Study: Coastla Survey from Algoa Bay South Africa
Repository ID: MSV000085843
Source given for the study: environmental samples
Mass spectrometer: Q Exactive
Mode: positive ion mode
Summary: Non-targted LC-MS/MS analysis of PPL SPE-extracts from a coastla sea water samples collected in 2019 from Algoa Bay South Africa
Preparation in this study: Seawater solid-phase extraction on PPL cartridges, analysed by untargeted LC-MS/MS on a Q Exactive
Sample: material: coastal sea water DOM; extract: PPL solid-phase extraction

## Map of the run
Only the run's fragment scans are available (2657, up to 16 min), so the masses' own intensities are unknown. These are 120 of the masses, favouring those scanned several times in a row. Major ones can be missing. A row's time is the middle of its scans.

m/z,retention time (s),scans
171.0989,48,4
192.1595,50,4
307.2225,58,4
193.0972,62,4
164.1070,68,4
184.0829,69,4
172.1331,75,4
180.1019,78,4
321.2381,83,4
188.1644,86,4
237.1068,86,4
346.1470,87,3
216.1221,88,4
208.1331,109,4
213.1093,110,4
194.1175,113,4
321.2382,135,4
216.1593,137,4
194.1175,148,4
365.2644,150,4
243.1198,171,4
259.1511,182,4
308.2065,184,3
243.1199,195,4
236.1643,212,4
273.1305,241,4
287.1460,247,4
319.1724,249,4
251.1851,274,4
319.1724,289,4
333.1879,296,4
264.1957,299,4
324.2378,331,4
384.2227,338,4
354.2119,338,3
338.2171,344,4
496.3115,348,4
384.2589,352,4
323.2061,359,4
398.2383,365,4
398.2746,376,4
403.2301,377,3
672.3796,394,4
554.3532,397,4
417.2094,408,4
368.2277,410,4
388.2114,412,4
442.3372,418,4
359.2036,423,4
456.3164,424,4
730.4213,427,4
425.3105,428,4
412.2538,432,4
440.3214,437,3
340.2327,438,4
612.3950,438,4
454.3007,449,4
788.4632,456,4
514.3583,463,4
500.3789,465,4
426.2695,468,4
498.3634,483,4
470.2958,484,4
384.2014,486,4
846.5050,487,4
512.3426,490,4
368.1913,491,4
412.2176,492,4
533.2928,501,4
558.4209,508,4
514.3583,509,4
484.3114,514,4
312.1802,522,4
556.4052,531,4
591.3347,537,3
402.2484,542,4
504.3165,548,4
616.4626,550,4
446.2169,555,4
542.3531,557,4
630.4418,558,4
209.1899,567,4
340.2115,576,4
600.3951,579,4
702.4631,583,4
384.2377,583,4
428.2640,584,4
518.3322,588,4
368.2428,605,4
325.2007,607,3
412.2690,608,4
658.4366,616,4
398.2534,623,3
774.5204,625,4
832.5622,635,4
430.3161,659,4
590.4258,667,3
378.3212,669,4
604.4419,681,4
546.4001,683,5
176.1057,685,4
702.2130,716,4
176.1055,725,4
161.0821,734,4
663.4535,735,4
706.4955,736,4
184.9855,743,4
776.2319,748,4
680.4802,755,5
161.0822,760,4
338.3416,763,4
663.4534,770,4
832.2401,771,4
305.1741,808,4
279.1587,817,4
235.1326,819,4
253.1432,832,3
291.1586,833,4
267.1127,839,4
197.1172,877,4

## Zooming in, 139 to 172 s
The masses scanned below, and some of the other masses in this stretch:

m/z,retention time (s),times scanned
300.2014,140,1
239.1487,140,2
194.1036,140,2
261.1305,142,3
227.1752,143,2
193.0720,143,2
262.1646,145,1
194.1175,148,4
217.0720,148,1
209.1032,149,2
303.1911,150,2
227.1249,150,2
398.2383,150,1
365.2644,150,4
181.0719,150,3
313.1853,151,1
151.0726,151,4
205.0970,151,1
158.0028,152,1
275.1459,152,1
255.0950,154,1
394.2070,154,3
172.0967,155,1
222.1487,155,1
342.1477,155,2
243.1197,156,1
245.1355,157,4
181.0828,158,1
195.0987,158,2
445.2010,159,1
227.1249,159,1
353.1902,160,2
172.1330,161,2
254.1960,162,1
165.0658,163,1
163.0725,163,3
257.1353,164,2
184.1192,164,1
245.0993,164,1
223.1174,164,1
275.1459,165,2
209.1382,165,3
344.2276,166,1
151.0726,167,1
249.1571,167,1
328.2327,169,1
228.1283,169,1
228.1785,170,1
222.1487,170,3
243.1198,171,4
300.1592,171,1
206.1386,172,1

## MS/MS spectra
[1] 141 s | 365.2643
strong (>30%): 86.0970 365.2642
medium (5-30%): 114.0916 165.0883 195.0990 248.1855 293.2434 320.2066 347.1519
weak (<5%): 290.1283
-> Losses from the precursor: C2H7N to 320.2066. Low-mass fragments fit 114.0916 C6H12NO+. No formula scored well. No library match.

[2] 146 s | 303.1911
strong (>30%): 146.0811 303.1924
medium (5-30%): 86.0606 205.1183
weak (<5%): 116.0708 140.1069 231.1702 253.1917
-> Ion C14H27N2O5+, likely [M+H]+ of C14H26N2O5; structure open.
Peaks:
- 86.0606 = C4H8NO+
- 146.0811 = C6H12NO3+ loss of C8H15NO2
- 205.1183 = C8H17N2O4+ loss of C6H10O
- 303.1924 = precursor

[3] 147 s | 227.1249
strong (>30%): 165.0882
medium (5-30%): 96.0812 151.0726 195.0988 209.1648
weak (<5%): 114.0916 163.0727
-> Ion formula probably C8H15N6O2+. This ion alone may not settle the call.
Peaks:
- 165.0882 = C6H9N6+ loss of C2H6O2
- 195.0988 = C7H11N6O+ loss of CH4O

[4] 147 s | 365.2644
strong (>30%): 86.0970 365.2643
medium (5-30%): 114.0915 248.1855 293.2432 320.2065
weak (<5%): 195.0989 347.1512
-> Losses from the precursor: C2H7N to 320.2065. Ranked ion formulas (unconfirmed): C17H37N2O6+ 0.84. Assuming C17H37N2O6+: fragments: 320.2065 C15H30NO6+, 293.2432 C14H33N2O4+, 248.1855 C12H26NO4+, 114.0915 C6H12NO+, 86.0970 C5H12N+. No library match.

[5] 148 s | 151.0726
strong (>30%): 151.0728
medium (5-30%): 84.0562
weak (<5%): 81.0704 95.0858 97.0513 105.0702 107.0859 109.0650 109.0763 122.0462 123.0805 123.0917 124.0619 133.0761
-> Low-mass fragments fit 109.0763 C6H9N2+, 109.0650 C7H9O+, 97.0513 C3H5N4+, 95.0858 C7H11+. No formula scored well. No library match.

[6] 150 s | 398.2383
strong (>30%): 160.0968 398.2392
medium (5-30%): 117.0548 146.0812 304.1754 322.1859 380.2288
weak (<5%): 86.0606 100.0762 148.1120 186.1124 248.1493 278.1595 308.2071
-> Ion formula probably C17H36NO9+.
Peaks:
- 86.0606 = C4H8NO+
- 100.0762 = C5H10NO+
- 117.0548 = C5H9O3+
- 146.0812 = C6H12NO3+
- 148.1120 = C10H14N+
- 160.0968 = C7H14NO3+
- 186.1124 = C9H16NO3+
- 248.1493 = C11H22NO5+ loss of C6H14O4
- 278.1595 = C12H24NO6+ loss of C5H12O3
- 304.1754 = C14H26NO6+
- 308.2071 = C14H30NO6+ loss of C3H6O3
- 322.1859 = C14H28NO7+ loss of C3H8O2
- 380.2288 = C17H34NO8+ loss of H2O
- 398.2392 = precursor

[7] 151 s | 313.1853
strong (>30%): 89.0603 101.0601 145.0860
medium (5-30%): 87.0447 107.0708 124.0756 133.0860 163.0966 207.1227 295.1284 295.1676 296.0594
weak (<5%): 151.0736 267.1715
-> Ion C13H29O8+, likely [M+H]+ of C13H28O8; structure open. Likely class: Glycerolipids.
Peaks:
- 87.0447 = C4H7O2+
- 89.0603 = C4H9O2+
- 101.0601 = C5H9O2+
- 107.0708 = C4H11O3+
- 133.0860 = C6H13O3+ loss of C7H16O5
- 145.0860 = C7H13O3+
- 163.0966 = C7H15O4+ loss of C6H14O4
- 207.1227 = C9H19O5+ loss of C4H10O3

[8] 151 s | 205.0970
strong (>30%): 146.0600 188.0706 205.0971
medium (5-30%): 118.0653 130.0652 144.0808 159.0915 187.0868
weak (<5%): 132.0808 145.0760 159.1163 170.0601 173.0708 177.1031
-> [M+H]+ of C11H12N2O2. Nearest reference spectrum Tryptophan, NC(Cc1c[nH]c2ccccc12)C(=O)O; the fit is partial, so an isomer is as likely. Could also be O=C(O)CNCc1c[nH]c2ccccc12.
Peaks:
- 118.0653 = C8H8N+ loss of C3H5NO2
- 130.0652 = C9H8N+ loss of C2H5NO2
- 132.0808 = C9H10N+ loss of C2H3NO2
- 144.0808 = C10H10N+ loss of CH3NO2
- 146.0600 = C9H8NO+ loss of C2H5NO
- 159.0915 = C10H11N2+ loss of CH2O2
- 170.0601 = C11H8NO+ loss of H2O + NH3
- 188.0706 = C11H10NO2+ loss of NH3
- 205.0971 = precursor

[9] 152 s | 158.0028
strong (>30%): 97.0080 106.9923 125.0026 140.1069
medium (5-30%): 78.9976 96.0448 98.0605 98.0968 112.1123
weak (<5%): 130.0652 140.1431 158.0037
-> No formula scored well. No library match.

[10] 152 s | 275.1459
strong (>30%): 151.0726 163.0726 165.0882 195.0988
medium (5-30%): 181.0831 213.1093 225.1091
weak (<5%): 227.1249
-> Ion formula probably C9H19N6O4+.
Peaks:
- 163.0726 = C6H7N6+
- 165.0882 = C6H9N6+
- 181.0831 = C6H9N6O+
- 195.0988 = C7H11N6O+
- 213.1093 = C7H13N6O2+ loss of C2H6O2
- 225.1091 = C8H13N6O2+
Ranked candidates for C9H18N6O4 [M+H]+:
- COCN(CO)c1nc(N)nc(N(CO)COC)n1 (in silico), p=0.09
- COCN(COC)c1nc(N)nc(N(CO)CO)n1, p=0.07
- COCNc1nc(NCOC)nc(N(CO)CO)n1, p=0.04
- not listed, p=0.80

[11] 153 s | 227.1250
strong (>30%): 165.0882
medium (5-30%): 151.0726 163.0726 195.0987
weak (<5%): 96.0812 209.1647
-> Ion formula probably C8H15N6O2+. This ion alone may not settle the call.
Peaks:
- 163.0726 = C6H7N6+
- 165.0882 = C6H9N6+ loss of C2H6O2
- 195.0987 = C7H11N6O+ loss of CH4O

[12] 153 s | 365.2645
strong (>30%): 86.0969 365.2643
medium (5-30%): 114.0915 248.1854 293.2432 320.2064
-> Losses from the precursor: C2H7N to 320.2064. Ranked ion formulas (unconfirmed): C17H37N2O6+ 0.81. Assuming C17H37N2O6+: fragments: 320.2064 C15H30NO6+, 293.2432 C14H33N2O4+, 248.1854 C12H26NO4+, 114.0915 C6H12NO+, 86.0969 C5H12N+. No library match.

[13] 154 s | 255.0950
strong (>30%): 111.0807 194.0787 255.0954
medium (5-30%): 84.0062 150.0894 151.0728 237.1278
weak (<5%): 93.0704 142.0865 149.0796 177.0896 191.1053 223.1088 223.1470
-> Ion C9H16N2NaO5+, likely [M+Na]+ of C9H16N2O5; structure open.
Peaks:
- 84.0062 = CH3NNaO2+ loss of C8H13NO3
- 93.0704 = C7H9+ loss of C2H7N2NaO5
- 111.0807 = C7H11O+ loss of C2H5N2NaO4
- 142.0865 = C7H12NO2+ loss of C2H4NNaO3
- 150.0894 = C7H13NNaO+ loss of C2H3NO4
- 151.0728 = C7H12NaO2+ loss of C2H4N2O3
- 194.0787 = C8H13NNaO3+ loss of CH3NO2
- 255.0954 = precursor

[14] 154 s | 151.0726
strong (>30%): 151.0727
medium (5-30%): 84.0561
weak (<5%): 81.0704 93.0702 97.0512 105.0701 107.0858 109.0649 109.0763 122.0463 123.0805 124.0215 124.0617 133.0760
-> Losses from the precursor: HCN to 124.0617. Low-mass fragments fit 109.0763 C6H9N2+, 109.0649 C7H9O+, 97.0512 C3H5N4+, 84.0561 C3H6N3+. No formula scored well. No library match.

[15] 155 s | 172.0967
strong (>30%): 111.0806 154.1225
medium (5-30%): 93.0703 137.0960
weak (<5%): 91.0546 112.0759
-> The ion is C8H14NO3+.
Peaks:
- 93.0703 = C7H9+ loss of CH5NO3
- 111.0806 = C7H11O+ loss of CH3NO2

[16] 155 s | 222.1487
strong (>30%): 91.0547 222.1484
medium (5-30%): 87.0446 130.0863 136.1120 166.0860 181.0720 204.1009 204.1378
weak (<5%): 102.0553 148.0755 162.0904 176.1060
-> The ion is C13H20NO2+.
Peaks:
- 87.0446 = C4H7O2+ loss of C9H13N
- 91.0547 = C7H7+ loss of C6H13NO2
- 130.0863 = C6H12NO2+ loss of C7H8
- 136.1120 = C9H14N+ loss of C4H6O2
- 148.0755 = C9H10NO+ loss of C4H10O
- 166.0860 = C9H12NO2+ loss of C4H8
- 204.1378 = C13H18NO+ loss of H2O
- 222.1484 = precursor

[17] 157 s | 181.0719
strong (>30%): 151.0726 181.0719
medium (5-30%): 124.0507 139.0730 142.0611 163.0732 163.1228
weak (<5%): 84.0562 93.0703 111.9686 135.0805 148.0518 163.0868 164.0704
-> Ion C7H9N4O2+, likely [M+H]+ of C7H8N4O2; structure open.

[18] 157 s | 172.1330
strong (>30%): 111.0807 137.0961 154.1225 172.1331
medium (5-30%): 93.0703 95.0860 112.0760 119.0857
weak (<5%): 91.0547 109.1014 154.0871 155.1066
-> [M+H]+ of C9H17NO2, probably gabapentin, NCC1(CC(=O)O)CCCCC1.
Peaks:
- 91.0547 = C7H7+
- 93.0703 = C7H9+
- 95.0860 = C7H11+ loss of C2H7NO2
- 111.0807 = C7H11O+ loss of C2H7NO
- 112.0760 = C6H10NO+ loss of C3H8O
- 119.0857 = C9H11+ loss of 2 H2O + NH3
- 137.0961 = C9H13O+ loss of H2O + NH3
- 154.1225 = C9H16NO+ loss of H2O
- 155.1066 = C9H15O2+ loss of NH3
- 172.1331 = precursor
Ranked candidates for C9H17NO2 [M+H]+:
- gabapentin, NCC1(CC(=O)O)CCCCC1, p=0.74
- not listed, p=0.26

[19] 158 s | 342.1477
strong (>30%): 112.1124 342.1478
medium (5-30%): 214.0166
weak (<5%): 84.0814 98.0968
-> Sulpiride, CCN1CCCC1CNC(=O)c1cc(S(N)(=O)=O)ccc1OC; C15H23N3O4S, [M+H]+. No standard was run.
Peaks:
- 84.0814 = C5H10N+
- 98.0968 = C6H12N+
- 112.1124 = C7H14N+
- 214.0166 = C8H8NO4S+ loss of C7H16N2
- 342.1478 = precursor
Ranked candidates for C15H23N3O4S [M+H]+:
- Sulpiride, CCN1CCCC1CNC(=O)c1cc(S(N)(=O)=O)ccc1OC, p=0.97
- not listed, p=0.03

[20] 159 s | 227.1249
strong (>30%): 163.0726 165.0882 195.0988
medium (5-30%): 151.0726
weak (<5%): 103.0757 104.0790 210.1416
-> Ion formula probably C8H15N6O2+. This ion alone may not settle the call.
Peaks:
- 163.0726 = C6H7N6+
- 165.0882 = C6H9N6+ loss of C2H6O2
- 195.0988 = C7H11N6O+ loss of CH4O

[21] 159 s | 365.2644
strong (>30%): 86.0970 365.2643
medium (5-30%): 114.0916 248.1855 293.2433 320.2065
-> Losses from the precursor: C2H7N to 320.2065. Ranked ion formulas (unconfirmed): C17H37N2O6+ 0.81. Assuming C17H37N2O6+: assigned ions: 320.2065 C15H30NO6+, 293.2433 C14H33N2O4+, 248.1855 C12H26NO4+, 114.0916 C6H12NO+, 86.0970 C5H12N+. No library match.

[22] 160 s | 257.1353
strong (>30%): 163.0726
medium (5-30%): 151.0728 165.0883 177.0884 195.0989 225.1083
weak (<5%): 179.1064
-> No formula scored well. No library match.

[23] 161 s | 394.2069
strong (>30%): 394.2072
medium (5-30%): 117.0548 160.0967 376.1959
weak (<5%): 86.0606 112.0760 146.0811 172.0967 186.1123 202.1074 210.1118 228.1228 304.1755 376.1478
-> Ion formula probably C17H32NO9+. This ion alone may not settle the call.
Peaks:
- 86.0606 = C4H8NO+
- 112.0760 = C6H10NO+
- 117.0548 = C5H9O3+
- 146.0811 = C6H12NO3+
- 160.0967 = C7H14NO3+
- 172.0967 = C8H14NO3+
- 186.1123 = C9H16NO3+
- 202.1074 = C9H16NO4+ loss of C8H16O5
- 210.1118 = C11H16NO3+
- 228.1228 = C11H18NO4+ loss of C6H14O5
- 304.1755 = C14H26NO6+ loss of C3H6O3
- 376.1959 = C17H30NO8+ loss of H2O
- 394.2072 = precursor

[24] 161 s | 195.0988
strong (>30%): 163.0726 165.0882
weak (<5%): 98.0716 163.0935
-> Ion formula probably C9H16NaO3+. This spectrum alone may not be enough to confirm it.
Peaks:
- 163.0726 = C8H12NaO2+ loss of CH4O
- 165.0882 = C8H14NaO2+ loss of CH2O

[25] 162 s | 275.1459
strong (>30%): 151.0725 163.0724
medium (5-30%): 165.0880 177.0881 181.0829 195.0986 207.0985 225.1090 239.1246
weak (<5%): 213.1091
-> Ion formula probably C9H19N6O4+.
Peaks:
- 181.0829 = C6H9N6O+
- 195.0986 = C7H11N6O+
- 207.0985 = C8H11N6O+
- 213.1091 = C7H13N6O2+ loss of C2H6O2
- 225.1090 = C8H13N6O2+
- 239.1246 = C9H15N6O2+ loss of 2 H2O
Ranked candidates for C9H18N6O4 [M+H]+:
- COCN(CO)c1nc(N)nc(N(CO)COC)n1 (in silico), p=0.09
- COCN(COC)c1nc(N)nc(N(CO)CO)n1, p=0.07
- COCNc1nc(NCOC)nc(N(CO)CO)n1, p=0.04
- not listed, p=0.80

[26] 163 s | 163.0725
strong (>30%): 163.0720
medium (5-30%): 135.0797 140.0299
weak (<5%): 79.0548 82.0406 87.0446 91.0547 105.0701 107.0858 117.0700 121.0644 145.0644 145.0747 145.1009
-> Low-mass fragments fit 107.0858 C8H11+. No formula scored well. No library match.

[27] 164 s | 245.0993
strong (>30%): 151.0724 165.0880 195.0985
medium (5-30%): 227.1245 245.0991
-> Ion C9H18NaO6+, likely [M+Na]+ of C9H18O6; structure open. This ion alone may not settle the call.
Peaks:
- 151.0724 = C7H12NaO2+ loss of C2H6O4
- 165.0880 = C8H14NaO2+ loss of CH4O4
- 245.0991 = precursor

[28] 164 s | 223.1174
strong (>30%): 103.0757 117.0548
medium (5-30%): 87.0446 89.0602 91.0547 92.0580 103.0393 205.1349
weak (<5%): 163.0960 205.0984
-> Elutes with scan 27, and together they fit one molecule, C9H18O6, as [M+Na]+ there and [M+H]+ here. The ion is then C9H19O6+.
Peaks:
- 87.0446 = C4H7O2+ loss of C5H12O4
- 89.0602 = C4H9O2+ loss of C5H10O4
- 91.0547 = C7H7+
- 103.0393 = C4H7O3+ loss of C5H12O3
- 103.0757 = C5H11O2+ loss of C4H8O4
- 117.0548 = C5H9O3+ loss of C4H10O3
Ranked candidates for C9H18O6 [M+H]+:
- methyl 2-[2-[2-(2-hydroxyethoxy)ethoxy]ethoxy]acetate, COC(=O)COCCOCCOCCO, p=0.22
- 2-[2-(2-hydroxyethoxy)ethoxy]ethyl 2-methoxyacetate, COCC(=O)OCCOCCOCCO, p=0.12
- not listed, p=0.66

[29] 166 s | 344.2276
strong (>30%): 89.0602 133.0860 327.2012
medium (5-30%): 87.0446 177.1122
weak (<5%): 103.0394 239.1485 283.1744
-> heptaethylene glycol, OCCOCCOCCOCCOCCOCCOCCO; C14H30O8, [M+NH4]+. No standard was run.
Peaks:
- 87.0446 = C4H7O2+
- 89.0602 = C4H9O2+
- 133.0860 = C6H13O3+
- 177.1122 = C8H17O4+
- 327.2012 = C14H31O8+ loss of NH3
Ranked candidates for C14H30O8 [M+NH4]+:
- heptaethylene glycol, OCCOCCOCCOCCOCCOCCOCCO, p=0.95
- not listed, p=0.05

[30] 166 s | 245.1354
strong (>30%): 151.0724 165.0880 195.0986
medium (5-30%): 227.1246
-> Ion C8H17N6O3+, likely [M+H]+ of C8H16N6O3; structure open.
Peaks:
- 165.0880 = C6H9N6+
- 195.0986 = C7H11N6O+
- 227.1246 = C8H15N6O2+ loss of H2O

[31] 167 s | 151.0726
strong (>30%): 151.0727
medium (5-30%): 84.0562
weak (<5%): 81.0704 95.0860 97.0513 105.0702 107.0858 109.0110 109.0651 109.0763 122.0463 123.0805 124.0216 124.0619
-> Losses from the precursor: HCN to 124.0619. Low-mass fragments fit 109.0763 C6H9N2+, 109.0651 C7H9O+, 97.0513 C3H5N4+, 95.0860 C7H11+. No formula scored well. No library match.

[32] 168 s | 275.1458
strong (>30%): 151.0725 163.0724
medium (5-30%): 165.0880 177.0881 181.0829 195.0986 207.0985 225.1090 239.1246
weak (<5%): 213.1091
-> Ion formula probably C9H19N6O4+.
Peaks:
- 181.0829 = C6H9N6O+
- 195.0986 = C7H11N6O+
- 207.0985 = C8H11N6O+
- 213.1091 = C7H13N6O2+ loss of C2H6O2
- 225.1090 = C8H13N6O2+
- 239.1246 = C9H15N6O2+ loss of 2 H2O
Ranked candidates for C9H18N6O4 [M+H]+:
- COCN(CO)c1nc(N)nc(N(CO)COC)n1 (in silico), p=0.09
- COCN(COC)c1nc(N)nc(N(CO)CO)n1, p=0.07
- COCNc1nc(NCOC)nc(N(CO)CO)n1, p=0.04
- not listed, p=0.80

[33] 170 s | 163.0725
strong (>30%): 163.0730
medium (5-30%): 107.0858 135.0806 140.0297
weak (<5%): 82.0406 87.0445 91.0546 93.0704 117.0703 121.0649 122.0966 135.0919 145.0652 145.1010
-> Low-mass fragments fit 121.0649 C8H9O+, 107.0858 C8H11+, 91.0546 C7H7+, 87.0445 C4H7O2+. No formula scored well. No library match.

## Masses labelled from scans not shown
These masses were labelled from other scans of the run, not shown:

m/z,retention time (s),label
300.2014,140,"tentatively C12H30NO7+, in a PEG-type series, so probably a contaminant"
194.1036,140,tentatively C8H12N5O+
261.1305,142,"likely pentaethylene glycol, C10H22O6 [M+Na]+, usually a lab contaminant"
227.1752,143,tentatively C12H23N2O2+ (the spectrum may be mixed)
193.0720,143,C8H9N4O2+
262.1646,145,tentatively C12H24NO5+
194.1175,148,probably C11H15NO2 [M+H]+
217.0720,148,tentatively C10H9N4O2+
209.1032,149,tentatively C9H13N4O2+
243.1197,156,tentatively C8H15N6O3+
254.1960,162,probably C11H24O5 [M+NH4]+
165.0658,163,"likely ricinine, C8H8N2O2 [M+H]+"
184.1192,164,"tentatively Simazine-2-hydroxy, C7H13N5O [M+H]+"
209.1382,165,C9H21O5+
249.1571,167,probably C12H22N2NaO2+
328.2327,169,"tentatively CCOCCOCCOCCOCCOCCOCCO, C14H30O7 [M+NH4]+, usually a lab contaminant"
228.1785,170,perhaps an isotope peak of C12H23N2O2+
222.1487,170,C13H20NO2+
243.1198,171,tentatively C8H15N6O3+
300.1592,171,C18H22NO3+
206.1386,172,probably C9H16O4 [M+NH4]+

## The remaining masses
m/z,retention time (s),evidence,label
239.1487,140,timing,"probably [M+H]+ of the molecule that gives 261.1305 (likely pentaethylene glycol), usually a lab contaminant"
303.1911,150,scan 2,probably C14H26N2O5 [M+H]+
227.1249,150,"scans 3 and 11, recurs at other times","tentatively C8H15N6O2+ (perhaps background, or a peak's tail)"
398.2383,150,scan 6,tentatively C17H36NO9+
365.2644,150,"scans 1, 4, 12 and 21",unassigned
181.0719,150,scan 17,probably C7H8N4O2 [M+H]+
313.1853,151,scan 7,probably C13H28O8 [M+H]+
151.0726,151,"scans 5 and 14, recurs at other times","unassigned (perhaps background, or a peak's tail)"
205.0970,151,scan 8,"tentatively Tryptophan or an isomer, C11H12N2O2 [M+H]+"
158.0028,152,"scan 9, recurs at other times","unassigned (perhaps background, or a peak's tail)"
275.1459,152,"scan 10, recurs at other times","tentatively C9H19N6O4+ (perhaps background, or a peak's tail)"
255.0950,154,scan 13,probably C9H16N2O5 [M+Na]+
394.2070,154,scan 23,tentatively C17H32NO9+
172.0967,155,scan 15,C8H14NO3+
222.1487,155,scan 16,C13H20NO2+
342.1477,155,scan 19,"Sulpiride, C15H23N3O4S [M+H]+"
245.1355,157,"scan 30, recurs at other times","probably C8H16N6O3 [M+H]+ (perhaps background, or a peak's tail)"
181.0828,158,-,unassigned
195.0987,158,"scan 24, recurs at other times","tentatively C9H16NaO3+ (perhaps background, or a peak's tail)"
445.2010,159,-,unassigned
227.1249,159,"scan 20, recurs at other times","tentatively C8H15N6O2+ (perhaps background, or a peak's tail)"
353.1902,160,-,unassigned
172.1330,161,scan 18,"likely gabapentin, C9H17NO2 [M+H]+"
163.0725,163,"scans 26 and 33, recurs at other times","unassigned (perhaps background, or a peak's tail)"
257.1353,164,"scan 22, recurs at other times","unassigned (perhaps background, or a peak's tail)"
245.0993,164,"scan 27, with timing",probably [M+Na]+ of the molecule that gives 223.1174 (C9H18O6)
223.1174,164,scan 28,probably C9H18O6 [M+H]+
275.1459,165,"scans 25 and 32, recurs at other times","tentatively C9H19N6O4+ (perhaps background, or a peak's tail)"
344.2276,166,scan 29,"heptaethylene glycol, C14H30O8 [M+NH4]+, usually a lab contaminant"
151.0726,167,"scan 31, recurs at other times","unassigned (perhaps background, or a peak's tail)"
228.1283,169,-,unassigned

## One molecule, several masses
- At 142 s, 2 masses probably come from one molecule, likely pentaethylene glycol (C10H22O6), usually a lab contaminant: 261.1305 [M+Na]+ and 239.1487 [M+H]+.
- At 164 s, 2 masses probably come from one molecule, C9H18O6: 223.1174 [M+H]+ and 245.0993 [M+Na]+.